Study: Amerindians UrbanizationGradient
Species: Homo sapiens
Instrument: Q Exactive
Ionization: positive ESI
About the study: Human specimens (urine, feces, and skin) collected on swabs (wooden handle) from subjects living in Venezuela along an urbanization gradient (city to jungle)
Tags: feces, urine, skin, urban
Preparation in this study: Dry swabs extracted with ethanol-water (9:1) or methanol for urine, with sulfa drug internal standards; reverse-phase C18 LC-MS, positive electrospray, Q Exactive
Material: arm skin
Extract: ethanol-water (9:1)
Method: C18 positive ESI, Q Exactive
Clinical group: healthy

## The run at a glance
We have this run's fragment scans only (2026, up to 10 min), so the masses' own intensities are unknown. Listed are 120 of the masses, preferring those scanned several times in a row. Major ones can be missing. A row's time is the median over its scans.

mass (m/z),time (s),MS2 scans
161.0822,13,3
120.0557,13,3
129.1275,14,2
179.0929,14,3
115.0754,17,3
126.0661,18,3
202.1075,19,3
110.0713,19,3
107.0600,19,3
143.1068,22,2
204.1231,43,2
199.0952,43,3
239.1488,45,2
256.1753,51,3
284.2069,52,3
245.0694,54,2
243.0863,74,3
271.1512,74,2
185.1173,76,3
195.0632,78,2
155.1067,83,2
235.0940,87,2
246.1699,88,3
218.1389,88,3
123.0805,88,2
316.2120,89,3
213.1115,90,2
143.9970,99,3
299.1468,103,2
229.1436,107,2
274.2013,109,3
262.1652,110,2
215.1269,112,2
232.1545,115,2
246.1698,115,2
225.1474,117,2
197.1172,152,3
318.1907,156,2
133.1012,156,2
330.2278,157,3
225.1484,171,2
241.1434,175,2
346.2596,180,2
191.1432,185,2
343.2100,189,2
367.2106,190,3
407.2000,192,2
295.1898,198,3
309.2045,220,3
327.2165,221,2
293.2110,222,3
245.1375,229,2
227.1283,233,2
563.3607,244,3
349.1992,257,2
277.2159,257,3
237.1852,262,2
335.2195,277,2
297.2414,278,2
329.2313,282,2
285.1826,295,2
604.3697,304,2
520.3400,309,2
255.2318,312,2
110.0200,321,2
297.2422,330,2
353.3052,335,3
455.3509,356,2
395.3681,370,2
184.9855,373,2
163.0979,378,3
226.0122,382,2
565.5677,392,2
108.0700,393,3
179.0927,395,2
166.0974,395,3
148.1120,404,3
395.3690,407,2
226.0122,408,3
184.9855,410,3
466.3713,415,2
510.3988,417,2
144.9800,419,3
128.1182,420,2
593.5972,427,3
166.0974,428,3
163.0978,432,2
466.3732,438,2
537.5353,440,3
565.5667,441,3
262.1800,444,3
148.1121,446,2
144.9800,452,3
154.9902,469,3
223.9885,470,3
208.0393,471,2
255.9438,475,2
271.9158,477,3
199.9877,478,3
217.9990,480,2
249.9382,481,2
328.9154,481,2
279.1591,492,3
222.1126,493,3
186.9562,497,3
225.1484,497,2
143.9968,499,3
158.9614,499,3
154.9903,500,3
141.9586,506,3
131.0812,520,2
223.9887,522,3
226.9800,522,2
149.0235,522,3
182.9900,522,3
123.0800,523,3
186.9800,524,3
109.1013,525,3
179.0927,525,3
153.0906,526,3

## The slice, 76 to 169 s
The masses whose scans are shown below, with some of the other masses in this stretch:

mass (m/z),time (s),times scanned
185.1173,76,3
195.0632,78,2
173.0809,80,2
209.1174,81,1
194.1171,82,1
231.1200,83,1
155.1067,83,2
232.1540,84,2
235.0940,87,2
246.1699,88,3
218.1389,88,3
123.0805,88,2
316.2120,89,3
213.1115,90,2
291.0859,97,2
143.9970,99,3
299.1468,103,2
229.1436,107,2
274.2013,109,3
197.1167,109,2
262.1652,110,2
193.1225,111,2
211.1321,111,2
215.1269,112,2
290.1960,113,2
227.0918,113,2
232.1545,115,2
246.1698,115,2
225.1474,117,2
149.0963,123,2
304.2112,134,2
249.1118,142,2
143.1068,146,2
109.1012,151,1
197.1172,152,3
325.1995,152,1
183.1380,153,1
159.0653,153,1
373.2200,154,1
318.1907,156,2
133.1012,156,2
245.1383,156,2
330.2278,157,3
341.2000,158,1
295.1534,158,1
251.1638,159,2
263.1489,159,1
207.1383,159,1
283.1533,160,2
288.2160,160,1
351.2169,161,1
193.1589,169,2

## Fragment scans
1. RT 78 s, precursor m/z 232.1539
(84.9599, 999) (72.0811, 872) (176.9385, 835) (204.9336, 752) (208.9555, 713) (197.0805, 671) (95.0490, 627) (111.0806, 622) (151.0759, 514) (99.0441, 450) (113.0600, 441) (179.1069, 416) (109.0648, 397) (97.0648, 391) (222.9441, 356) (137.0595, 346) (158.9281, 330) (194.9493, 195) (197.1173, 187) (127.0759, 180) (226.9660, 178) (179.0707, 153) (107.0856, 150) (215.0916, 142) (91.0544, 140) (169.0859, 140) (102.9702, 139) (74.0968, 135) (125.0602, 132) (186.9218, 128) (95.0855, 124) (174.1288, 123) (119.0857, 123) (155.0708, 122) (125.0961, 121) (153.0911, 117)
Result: Best ion formula, uncertain: C11H22NO4+. Confidence 0.81.
Annotated peaks: 197.1173 = C11H17O3+; 179.1069 = C11H15O2+; 169.0859 = C9H13O3+; 155.0708 = C8H11O3+; 153.0911 = C9H13O2+; 151.0759 = C9H11O2+; 137.0595 = C8H9O2+; 127.0759 = C7H11O2+; 125.0602 = C7H9O2+; 119.0857 = C9H11+; 113.0600 = C6H9O2+; 111.0806 = C7H11O+; 109.0648 = C7H9O+; 107.0856 = C8H11+; 99.0441 = C5H7O2+; 97.0648 = C6H9O+; 95.0855 = C7H11+; 95.0490 = C6H7O+; 91.0544 = C7H7+

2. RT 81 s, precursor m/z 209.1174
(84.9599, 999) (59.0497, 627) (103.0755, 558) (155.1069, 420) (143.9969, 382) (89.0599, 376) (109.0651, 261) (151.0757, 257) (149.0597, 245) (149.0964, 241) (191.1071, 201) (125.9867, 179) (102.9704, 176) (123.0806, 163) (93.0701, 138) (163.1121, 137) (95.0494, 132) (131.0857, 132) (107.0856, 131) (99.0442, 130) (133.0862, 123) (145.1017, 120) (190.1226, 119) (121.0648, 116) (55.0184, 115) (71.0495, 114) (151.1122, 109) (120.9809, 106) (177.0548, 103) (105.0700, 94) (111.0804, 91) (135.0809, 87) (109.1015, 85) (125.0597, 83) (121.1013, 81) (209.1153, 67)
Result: Ion formula C12H17O3+; adduct and structure open. Confidence 1.00.
Annotated peaks: 209.1153 = C12H17O3+ (precursor); 191.1071 = C12H15O2+; 163.1121 = C11H15O+; 155.1069 = C9H15O2+; 151.1122 = C10H15O+; 151.0757 = C9H11O2+; 149.0964 = C10H13O+; 149.0597 = C9H9O2+; 145.1017 = C11H13+; 135.0809 = C9H11O+; 131.0857 = C10H11+; 125.0597 = C7H9O2+; 121.0648 = C8H9O+; 111.0804 = C7H11O+; 109.1015 = C8H13+; 109.0651 = C7H9O+; 107.0856 = C8H11+; 105.0700 = C8H9+; 103.0755 = C5H11O2+; 99.0442 = C5H7O2+; 95.0494 = C6H7O+; 93.0701 = C7H9+; 71.0495 = C4H7O+; 59.0497 = C3H7O+; 55.0184 = C3H3O+

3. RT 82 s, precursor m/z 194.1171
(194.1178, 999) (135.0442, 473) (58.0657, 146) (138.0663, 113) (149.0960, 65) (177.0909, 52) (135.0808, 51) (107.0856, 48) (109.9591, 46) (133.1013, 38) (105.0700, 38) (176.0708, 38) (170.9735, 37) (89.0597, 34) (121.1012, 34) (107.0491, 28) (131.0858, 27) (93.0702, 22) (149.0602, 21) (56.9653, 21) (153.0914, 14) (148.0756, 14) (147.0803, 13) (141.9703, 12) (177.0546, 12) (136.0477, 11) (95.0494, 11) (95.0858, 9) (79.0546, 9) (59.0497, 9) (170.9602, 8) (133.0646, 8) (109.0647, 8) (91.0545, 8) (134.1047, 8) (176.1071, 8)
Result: Ion C11H16NO2+, likely [M+H]+ of C11H15NO2; structure open. Confidence 0.89.
Annotated peaks: 194.1178 = C11H16NO2+ (precursor); 177.0909 = C11H13O2+; 149.0960 = C10H13O+; 149.0602 = C9H9O2+; 135.0808 = C9H11O+; 135.0442 = C8H7O2+; 131.0858 = C10H11+; 107.0856 = C8H11+; 107.0491 = C7H7O+; 105.0700 = C8H9+; 93.0702 = C7H9+; 58.0657 = C3H8N+

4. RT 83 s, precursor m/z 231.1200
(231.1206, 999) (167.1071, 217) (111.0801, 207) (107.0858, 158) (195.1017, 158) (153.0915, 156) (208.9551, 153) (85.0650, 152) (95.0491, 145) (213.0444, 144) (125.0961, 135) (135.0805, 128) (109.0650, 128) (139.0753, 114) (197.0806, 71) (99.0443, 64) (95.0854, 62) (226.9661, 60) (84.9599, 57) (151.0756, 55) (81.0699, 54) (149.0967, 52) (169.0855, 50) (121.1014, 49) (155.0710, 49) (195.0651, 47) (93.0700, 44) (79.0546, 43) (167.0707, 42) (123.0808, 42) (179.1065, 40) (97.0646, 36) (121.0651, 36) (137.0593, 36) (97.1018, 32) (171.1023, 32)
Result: Ion formula C9H20NaO5+; adduct and structure open. Another ion of the same compound would help confirm this. Confidence 0.97.
Annotated peaks: 231.1206 = C9H20NaO5+ (precursor); 171.1023 = C9H15O3+; 153.0915 = C9H13O2+; 139.0753 = C8H11O2+; 135.0805 = C9H11O+; 121.0651 = C8H9O+; 111.0801 = C7H11O+; 109.0650 = C7H9O+; 107.0858 = C8H11+; 99.0443 = C5H7O2+; 97.1018 = C7H13+; 97.0646 = C6H9O+; 95.0854 = C7H11+; 95.0491 = C6H7O+; 93.0700 = C7H9+; 85.0650 = C5H9O+; 81.0699 = C6H9+; 79.0546 = C6H7+

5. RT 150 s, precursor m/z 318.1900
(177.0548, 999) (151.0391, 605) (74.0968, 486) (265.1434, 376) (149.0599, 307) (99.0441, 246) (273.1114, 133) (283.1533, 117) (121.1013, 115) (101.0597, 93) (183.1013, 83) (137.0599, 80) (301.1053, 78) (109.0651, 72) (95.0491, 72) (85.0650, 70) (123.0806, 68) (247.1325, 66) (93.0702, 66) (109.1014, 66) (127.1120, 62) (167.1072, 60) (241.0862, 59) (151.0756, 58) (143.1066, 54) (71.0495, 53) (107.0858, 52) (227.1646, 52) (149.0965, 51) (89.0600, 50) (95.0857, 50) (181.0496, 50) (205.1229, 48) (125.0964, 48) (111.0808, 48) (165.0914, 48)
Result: Reads as calcium adduct ion (CaC15H34O2S+). Confidence 0.53.

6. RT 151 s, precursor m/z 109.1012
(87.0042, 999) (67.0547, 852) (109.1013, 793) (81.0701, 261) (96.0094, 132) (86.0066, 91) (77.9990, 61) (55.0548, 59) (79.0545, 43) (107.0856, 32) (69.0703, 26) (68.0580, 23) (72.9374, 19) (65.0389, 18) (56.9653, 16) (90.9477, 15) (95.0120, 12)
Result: Ion formula C8H13+; adduct and structure open.

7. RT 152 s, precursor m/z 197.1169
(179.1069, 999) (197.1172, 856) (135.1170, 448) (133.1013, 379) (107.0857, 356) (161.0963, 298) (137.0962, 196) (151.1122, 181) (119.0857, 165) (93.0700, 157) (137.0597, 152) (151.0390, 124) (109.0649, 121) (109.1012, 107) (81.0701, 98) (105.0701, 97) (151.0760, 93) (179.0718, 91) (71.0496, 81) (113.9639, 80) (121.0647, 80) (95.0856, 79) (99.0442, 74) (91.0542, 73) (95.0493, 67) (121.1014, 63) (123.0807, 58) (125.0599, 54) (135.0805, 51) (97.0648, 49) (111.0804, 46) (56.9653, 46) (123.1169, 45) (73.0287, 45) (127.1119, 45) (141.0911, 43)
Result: [M+H]+ of C11H16O3, probably Loliolide, CC1(C)CC(O)CC2(C)OC(=O)C=C12. Confidence 0.82. Likely class: Benzofurans.
Possible structures for C11H16O3 [M+H]+ (probability): 0.82 Loliolide, CC1(C)CC(O)CC2(C)OC(=O)C=C12; 0.18 none of these
Annotated peaks: 197.1172 = C11H17O3+ (precursor); 179.1069 = C11H15O2+; 161.0963 = C11H13O+; 151.1122 = C10H15O+; 151.0760 = C9H11O2+; 141.0911 = C8H13O2+; 137.0962 = C9H13O+; 137.0597 = C8H9O2+; 135.1170 = C10H15+; 135.0805 = C9H11O+; 127.1119 = C8H15O+; 125.0599 = C7H9O2+; 123.1169 = C9H15+; 121.0647 = C8H9O+; 119.0857 = C9H11+; 111.0804 = C7H11O+; 109.1012 = C8H13+; 109.0649 = C7H9O+; 107.0857 = C8H11+; 105.0701 = C8H9+; 99.0442 = C5H7O2+; 97.0648 = C6H9O+; 95.0856 = C7H11+; 95.0493 = C6H7O+; 93.0700 = C7H9+; 91.0542 = C7H7+; 81.0701 = C6H9+; 73.0287 = C3H5O2+; 71.0496 = C4H7O+

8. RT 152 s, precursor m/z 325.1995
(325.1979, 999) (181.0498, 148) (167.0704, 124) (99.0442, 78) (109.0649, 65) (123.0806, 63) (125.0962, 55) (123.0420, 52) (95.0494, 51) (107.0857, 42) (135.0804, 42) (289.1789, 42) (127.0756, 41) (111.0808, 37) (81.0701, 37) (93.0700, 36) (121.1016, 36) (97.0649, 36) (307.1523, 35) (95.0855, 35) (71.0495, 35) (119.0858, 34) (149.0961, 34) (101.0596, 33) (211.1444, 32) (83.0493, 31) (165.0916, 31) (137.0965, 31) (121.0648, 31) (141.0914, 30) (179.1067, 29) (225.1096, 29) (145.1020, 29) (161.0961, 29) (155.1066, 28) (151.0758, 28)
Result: Losses from the precursor: 2 H2O to 289.1789. Candidate ion formulas, none certain: C18H29O5+ 0.82. If C18H29O5+: fragment formulas: 289.1789 C18H25O3+, 181.0498 C9H9O4+, 179.1067 C11H15O2+, 167.0704 C9H11O3+, 165.0916 C10H13O2+, 161.0961 C11H13O+, 155.1066 C9H15O2+, 151.0758 C9H11O2+, 149.0961 C10H13O+, 145.1020 C11H13+, 141.0914 C8H13O2+, 137.0965 C9H13O+, 135.0804 C9H11O+, 127.0756 C7H11O2+, 121.0648 C8H9O+, 119.0858 C9H11+, 111.0808 C7H11O+, 109.0649 C7H9O+, 107.0857 C8H11+, 101.0596 C5H9O2+, 99.0442 C5H7O2+, 97.0649 C6H9O+, 95.0855 C7H11+, 95.0494 C6H7O+, 93.0700 C7H9+, 83.0493 C5H7O+, 81.0701 C6H9+, 71.0495 C4H7O+.

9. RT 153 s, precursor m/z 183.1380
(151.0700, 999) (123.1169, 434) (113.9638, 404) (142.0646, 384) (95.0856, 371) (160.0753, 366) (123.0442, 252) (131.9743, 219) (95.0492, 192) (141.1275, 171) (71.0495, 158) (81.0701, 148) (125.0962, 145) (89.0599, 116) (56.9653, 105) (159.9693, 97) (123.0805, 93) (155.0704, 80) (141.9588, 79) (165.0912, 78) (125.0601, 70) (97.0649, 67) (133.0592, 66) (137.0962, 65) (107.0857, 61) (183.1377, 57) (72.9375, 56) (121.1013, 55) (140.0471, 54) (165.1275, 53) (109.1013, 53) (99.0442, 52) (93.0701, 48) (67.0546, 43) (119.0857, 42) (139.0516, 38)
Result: Ion C11H19O2+, likely [M+H]+ of C11H18O2; structure open. Some main peaks are unassigned, so the spectrum may be mixed.

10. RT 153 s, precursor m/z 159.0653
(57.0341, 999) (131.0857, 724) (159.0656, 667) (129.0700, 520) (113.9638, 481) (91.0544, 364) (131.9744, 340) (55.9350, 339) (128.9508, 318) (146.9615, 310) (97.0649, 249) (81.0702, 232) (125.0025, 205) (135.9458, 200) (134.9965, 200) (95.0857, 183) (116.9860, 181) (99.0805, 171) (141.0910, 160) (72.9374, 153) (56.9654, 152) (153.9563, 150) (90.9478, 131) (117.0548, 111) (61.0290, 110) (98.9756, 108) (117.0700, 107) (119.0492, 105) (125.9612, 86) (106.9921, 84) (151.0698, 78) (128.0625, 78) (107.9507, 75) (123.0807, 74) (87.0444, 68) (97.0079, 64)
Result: Ion C7H11O4+, likely [M+H]+ of C7H10O4; structure open. Some main peaks are unassigned, so the spectrum may be mixed.

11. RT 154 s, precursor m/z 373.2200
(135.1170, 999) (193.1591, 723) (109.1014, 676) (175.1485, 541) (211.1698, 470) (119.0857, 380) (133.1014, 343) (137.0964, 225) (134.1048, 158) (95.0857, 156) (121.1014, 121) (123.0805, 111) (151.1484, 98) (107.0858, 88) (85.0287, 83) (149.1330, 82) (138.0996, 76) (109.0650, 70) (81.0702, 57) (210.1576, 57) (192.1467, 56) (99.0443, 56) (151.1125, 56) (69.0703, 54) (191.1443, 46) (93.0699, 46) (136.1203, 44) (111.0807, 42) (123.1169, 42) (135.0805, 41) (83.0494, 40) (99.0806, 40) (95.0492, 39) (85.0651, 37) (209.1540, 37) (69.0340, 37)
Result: Ion C19H33O7+, likely [M+H]+ of C19H32O7; structure open. Confidence 0.97. Likely class: Fatty Acyls.
Possible structures for C19H32O7 [M+H]+ (probability): 0.12 CC1=CC(=O)CC(C)(C)C1CCC(C)OC1OC(CO)C(O)C(O)C1O; 0.88 none of these
Annotated peaks: 211.1698 = C13H23O2+; 193.1591 = C13H21O+; 191.1443 = C13H19O+; 175.1485 = C13H19+; 151.1484 = C11H19+; 151.1125 = C10H15O+; 149.1330 = C11H17+; 137.0964 = C9H13O+; 135.1170 = C10H15+; 135.0805 = C9H11O+; 123.1169 = C9H15+; 119.0857 = C9H11+; 111.0807 = C7H11O+; 109.1014 = C8H13+; 109.0650 = C7H9O+; 107.0858 = C8H11+; 99.0443 = C5H7O2+; 95.0857 = C7H11+; 93.0699 = C7H9+; 85.0287 = C4H5O2+; 83.0494 = C5H7O+; 81.0702 = C6H9+; 69.0703 = C5H9+

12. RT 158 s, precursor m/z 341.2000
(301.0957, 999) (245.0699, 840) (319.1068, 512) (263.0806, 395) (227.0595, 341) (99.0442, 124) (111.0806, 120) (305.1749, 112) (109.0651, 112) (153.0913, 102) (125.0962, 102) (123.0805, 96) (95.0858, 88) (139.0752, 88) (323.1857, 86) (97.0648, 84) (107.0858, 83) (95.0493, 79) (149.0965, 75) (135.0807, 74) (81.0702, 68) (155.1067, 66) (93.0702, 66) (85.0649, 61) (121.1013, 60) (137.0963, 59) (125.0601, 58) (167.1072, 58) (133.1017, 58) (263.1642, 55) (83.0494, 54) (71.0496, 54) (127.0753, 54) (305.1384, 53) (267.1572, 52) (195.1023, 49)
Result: Small ions: 107.0858 C8H11+, 95.0858 C7H11+, 93.0702 C7H9+, 81.0702 C6H9+.

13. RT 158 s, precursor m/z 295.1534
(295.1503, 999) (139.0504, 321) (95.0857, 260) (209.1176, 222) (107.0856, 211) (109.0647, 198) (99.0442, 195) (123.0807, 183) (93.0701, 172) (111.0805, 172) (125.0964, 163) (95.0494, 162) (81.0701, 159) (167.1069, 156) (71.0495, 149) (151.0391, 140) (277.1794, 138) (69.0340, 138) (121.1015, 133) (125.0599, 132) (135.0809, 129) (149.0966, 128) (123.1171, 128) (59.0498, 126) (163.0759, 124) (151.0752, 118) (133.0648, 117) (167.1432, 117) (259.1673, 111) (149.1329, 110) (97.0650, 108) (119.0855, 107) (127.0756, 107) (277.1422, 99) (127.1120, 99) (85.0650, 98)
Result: Best ion formula, uncertain: C14H24NaO5+. Confidence 0.56.
Annotated peaks: 295.1503 = C14H24NaO5+ (precursor); 277.1422 = C14H22NaO4+; 209.1176 = C12H17O3+; 167.1432 = C11H19O+; 167.1069 = C10H15O2+; 151.0752 = C9H11O2+; 151.0391 = C8H7O3+; 149.1329 = C11H17+; 149.0966 = C10H13O+; 135.0809 = C9H11O+; 133.0648 = C9H9O+; 127.1120 = C8H15O+; 127.0756 = C7H11O2+; 125.0599 = C7H9O2+; 123.1171 = C9H15+; 119.0855 = C9H11+; 111.0805 = C7H11O+; 109.0647 = C7H9O+; 107.0856 = C8H11+; 99.0442 = C5H7O2+; 97.0650 = C6H9O+; 95.0857 = C7H11+; 95.0494 = C6H7O+; 93.0701 = C7H9+; 85.0650 = C5H9O+; 81.0701 = C6H9+; 71.0495 = C4H7O+; 69.0340 = C4H5O+; 59.0498 = C3H7O+

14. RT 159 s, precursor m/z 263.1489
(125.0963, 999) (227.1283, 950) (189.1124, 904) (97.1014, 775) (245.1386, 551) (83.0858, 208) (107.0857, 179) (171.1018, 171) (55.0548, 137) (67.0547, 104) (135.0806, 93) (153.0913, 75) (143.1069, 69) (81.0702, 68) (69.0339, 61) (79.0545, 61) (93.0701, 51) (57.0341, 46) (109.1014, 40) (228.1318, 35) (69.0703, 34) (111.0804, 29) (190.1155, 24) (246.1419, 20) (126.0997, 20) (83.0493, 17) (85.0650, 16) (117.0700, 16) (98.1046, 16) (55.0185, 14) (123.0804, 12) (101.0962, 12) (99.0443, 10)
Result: Probably MG 9:1;O2, C12H22O6, as [M+H]+. Confidence 0.78.
Annotated peaks: 245.1386 = C12H21O5+; 227.1283 = C12H19O4+; 189.1124 = C9H17O4+; 171.1018 = C9H15O3+; 153.0913 = C9H13O2+; 143.1069 = C8H15O2+; 135.0806 = C9H11O+; 109.1014 = C8H13+; 107.0857 = C8H11+; 97.1014 = C7H13+; 93.0701 = C7H9+; 83.0858 = C6H11+; 81.0702 = C6H9+; 79.0545 = C6H7+; 69.0339 = C4H5O+; 67.0547 = C5H7+; 57.0341 = C3H5O+; 55.0548 = C4H7+

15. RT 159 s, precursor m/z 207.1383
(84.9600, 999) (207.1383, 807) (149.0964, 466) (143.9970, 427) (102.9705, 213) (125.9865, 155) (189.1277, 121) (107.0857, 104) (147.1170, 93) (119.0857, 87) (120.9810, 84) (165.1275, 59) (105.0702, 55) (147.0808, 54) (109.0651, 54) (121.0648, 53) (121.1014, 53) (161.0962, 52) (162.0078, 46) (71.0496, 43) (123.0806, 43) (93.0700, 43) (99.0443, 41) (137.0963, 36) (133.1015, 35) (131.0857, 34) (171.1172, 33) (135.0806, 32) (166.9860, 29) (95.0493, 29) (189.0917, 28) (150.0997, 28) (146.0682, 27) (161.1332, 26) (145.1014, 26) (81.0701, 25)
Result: Ion formula C13H19O2+; adduct and structure open. Some main peaks are unassigned, so the spectrum may be mixed.

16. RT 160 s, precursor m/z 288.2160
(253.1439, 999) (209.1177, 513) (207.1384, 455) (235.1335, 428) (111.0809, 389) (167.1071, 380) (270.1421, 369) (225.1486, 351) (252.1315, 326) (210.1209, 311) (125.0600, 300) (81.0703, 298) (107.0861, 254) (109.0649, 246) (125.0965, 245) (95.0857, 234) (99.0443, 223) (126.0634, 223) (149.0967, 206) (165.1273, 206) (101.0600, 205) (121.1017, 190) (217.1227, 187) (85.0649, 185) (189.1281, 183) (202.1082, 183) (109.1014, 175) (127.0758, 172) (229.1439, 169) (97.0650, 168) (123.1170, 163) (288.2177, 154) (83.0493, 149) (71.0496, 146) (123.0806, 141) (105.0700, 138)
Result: Best ion formula, uncertain: C15H30NO4+. This scan alone may not settle the call. Confidence 0.76.
Annotated peaks: 288.2177 = C15H30NO4+ (precursor); 229.1439 = C12H21O4+; 225.1486 = C13H21O3+; 207.1384 = C13H19O2+; 202.1082 = C9H16NO4+; 189.1281 = C13H17O+; 149.0967 = C10H13O+; 127.0758 = C7H11O2+; 125.0600 = C7H9O2+; 123.1170 = C9H15+; 111.0809 = C7H11O+; 109.1014 = C8H13+; 109.0649 = C7H9O+; 107.0861 = C8H11+; 105.0700 = C8H9+; 101.0600 = C5H9O2+; 99.0443 = C5H7O2+; 97.0650 = C6H9O+; 95.0857 = C7H11+; 85.0649 = C5H9O+; 83.0493 = C5H7O+; 81.0703 = C6H9+; 71.0496 = C4H7O+

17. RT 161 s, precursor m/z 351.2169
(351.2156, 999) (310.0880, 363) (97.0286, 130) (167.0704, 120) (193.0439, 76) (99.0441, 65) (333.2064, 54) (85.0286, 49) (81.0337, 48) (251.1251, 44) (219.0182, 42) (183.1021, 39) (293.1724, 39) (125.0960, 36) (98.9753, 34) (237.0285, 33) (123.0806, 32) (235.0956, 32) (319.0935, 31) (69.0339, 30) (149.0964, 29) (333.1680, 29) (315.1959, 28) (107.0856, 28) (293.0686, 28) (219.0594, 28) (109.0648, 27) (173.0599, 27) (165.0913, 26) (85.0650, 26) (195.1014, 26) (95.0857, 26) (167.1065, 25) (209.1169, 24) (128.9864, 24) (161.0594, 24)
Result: Ion formula C20H31O5+; adduct and structure open. This scan alone may not settle the call.

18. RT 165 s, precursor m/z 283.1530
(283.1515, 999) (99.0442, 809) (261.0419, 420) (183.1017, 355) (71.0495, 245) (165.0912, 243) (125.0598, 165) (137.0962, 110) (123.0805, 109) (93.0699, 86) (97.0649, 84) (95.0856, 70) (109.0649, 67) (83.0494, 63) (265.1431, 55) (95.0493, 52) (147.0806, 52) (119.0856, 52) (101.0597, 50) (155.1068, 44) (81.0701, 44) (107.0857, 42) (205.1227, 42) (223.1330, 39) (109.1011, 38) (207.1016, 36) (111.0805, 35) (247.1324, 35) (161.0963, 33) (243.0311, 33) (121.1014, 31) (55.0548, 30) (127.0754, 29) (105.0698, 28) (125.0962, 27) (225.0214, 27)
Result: Losses from the precursor: C6H10O4 to 137.0962. Small ions: 119.0856 C9H11+, 107.0857 C8H11+, 95.0856 C7H11+, 93.0699 C7H9+, 81.0701 C6H9+.

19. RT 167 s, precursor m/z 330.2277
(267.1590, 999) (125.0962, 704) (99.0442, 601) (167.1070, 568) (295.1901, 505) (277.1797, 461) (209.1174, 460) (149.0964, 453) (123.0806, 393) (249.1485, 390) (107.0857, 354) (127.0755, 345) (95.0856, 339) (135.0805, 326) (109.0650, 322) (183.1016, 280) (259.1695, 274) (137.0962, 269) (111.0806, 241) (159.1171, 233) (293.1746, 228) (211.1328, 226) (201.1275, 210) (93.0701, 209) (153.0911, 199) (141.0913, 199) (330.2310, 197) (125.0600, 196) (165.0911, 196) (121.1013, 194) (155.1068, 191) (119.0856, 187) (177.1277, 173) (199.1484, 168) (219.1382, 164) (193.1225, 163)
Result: Ion C17H32NO5+, likely [M+NH4]+ of C17H28O5; structure open. Confidence 0.88.
Annotated peaks: 330.2310 = C17H32NO5+ (precursor); 295.1901 = C17H27O4+; 277.1797 = C17H25O3+; 267.1590 = C15H23O4+; 259.1695 = C17H23O2+; 249.1485 = C15H21O3+; 219.1382 = C14H19O2+; 211.1328 = C12H19O3+; 201.1275 = C14H17O+; 199.1484 = C15H19+; 183.1016 = C10H15O3+; 177.1277 = C12H17O+; 167.1070 = C10H15O2+; 165.0911 = C10H13O2+; 159.1171 = C12H15+; 155.1068 = C9H15O2+; 153.0911 = C9H13O2+; 149.0964 = C10H13O+; 141.0913 = C8H13O2+; 137.0962 = C9H13O+; 135.0805 = C9H11O+; 127.0755 = C7H11O2+; 125.0600 = C7H9O2+; 119.0856 = C9H11+; 111.0806 = C7H11O+; 109.0650 = C7H9O+; 107.0857 = C8H11+; 99.0442 = C5H7O2+; 95.0856 = C7H11+; 93.0701 = C7H9+

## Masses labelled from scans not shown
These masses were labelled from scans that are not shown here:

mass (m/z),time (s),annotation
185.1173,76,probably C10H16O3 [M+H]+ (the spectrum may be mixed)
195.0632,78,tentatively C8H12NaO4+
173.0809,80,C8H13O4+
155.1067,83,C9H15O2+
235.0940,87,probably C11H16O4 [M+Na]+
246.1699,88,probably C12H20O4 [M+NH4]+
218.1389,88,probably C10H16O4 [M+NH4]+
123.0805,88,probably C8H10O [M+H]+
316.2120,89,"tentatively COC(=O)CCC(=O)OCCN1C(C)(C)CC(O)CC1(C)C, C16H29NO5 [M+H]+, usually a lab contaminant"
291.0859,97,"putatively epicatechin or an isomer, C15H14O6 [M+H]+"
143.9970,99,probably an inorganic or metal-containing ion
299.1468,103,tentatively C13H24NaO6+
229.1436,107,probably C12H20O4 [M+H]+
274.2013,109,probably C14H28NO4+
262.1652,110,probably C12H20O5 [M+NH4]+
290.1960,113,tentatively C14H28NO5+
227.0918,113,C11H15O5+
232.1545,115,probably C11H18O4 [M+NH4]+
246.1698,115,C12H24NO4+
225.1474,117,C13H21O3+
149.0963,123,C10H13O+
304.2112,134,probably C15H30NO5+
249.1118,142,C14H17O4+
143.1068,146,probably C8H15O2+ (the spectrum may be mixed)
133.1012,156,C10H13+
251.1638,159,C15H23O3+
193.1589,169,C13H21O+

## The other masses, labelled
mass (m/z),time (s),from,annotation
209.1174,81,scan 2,C12H17O3+
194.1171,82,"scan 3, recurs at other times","probably C11H15NO2 [M+H]+ (perhaps background, or a peak's tail)"
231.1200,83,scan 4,probably C9H20NaO5+
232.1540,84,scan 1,tentatively C11H22NO4+
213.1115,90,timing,probably [M+H]+ of the molecule that gives 235.0940 (C11H16O4)
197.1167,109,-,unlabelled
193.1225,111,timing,probably [M+H-2H2O]+ of the molecule that gives 229.1436 (C12H20O4)
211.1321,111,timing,probably [M+H-H2O]+ of the molecule that gives 229.1436 (C12H20O4)
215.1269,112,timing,probably [M+H]+ of the molecule that gives 232.1545 (C11H18O4)
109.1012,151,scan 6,probably C8H13+
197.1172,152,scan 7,"likely Loliolide, C11H16O3 [M+H]+"
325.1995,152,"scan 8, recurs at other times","unlabelled (perhaps background, or a peak's tail)"
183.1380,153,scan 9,probably C11H18O2 [M+H]+ (the spectrum may be mixed)
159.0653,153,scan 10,probably C7H10O4 [M+H]+ (the spectrum may be mixed)
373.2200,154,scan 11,probably C19H32O7 [M+H]+
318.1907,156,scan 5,probably a calcium adduct ion
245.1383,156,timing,probably [M+H-H2O]+ of the molecule that gives 263.1489 (likely MG 9:1;O2)
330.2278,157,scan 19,probably C17H28O5 [M+NH4]+
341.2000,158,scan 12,unlabelled
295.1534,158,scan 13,tentatively C14H24NaO5+
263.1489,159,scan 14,"likely MG 9:1;O2, C12H22O6 [M+H]+"
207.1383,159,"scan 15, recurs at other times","probably C13H19O2+ (the spectrum may be mixed) (perhaps background, or a peak's tail)"
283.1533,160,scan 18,unlabelled
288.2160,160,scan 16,tentatively C15H30NO4+
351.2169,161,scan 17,probably C20H31O5+

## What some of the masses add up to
- At 87 s, 2 masses probably come from one molecule, C11H16O4: 235.0940 [M+Na]+ and 213.1115 [M+H]+.
- At 107 s, 3 masses probably come from one molecule, C12H20O4: 229.1436 [M+H]+, 211.1321 [M+H-H2O]+ and 193.1225 [M+H-2H2O]+.
- At 115 s, 2 masses probably come from one molecule, C11H18O4: 232.1545 [M+NH4]+ and 215.1269 [M+H]+.
- At 159 s, 2 masses probably come from one molecule, likely MG 9:1;O2 (C12H22O6): 263.1489 [M+H]+ and 245.1383 [M+H-H2O]+.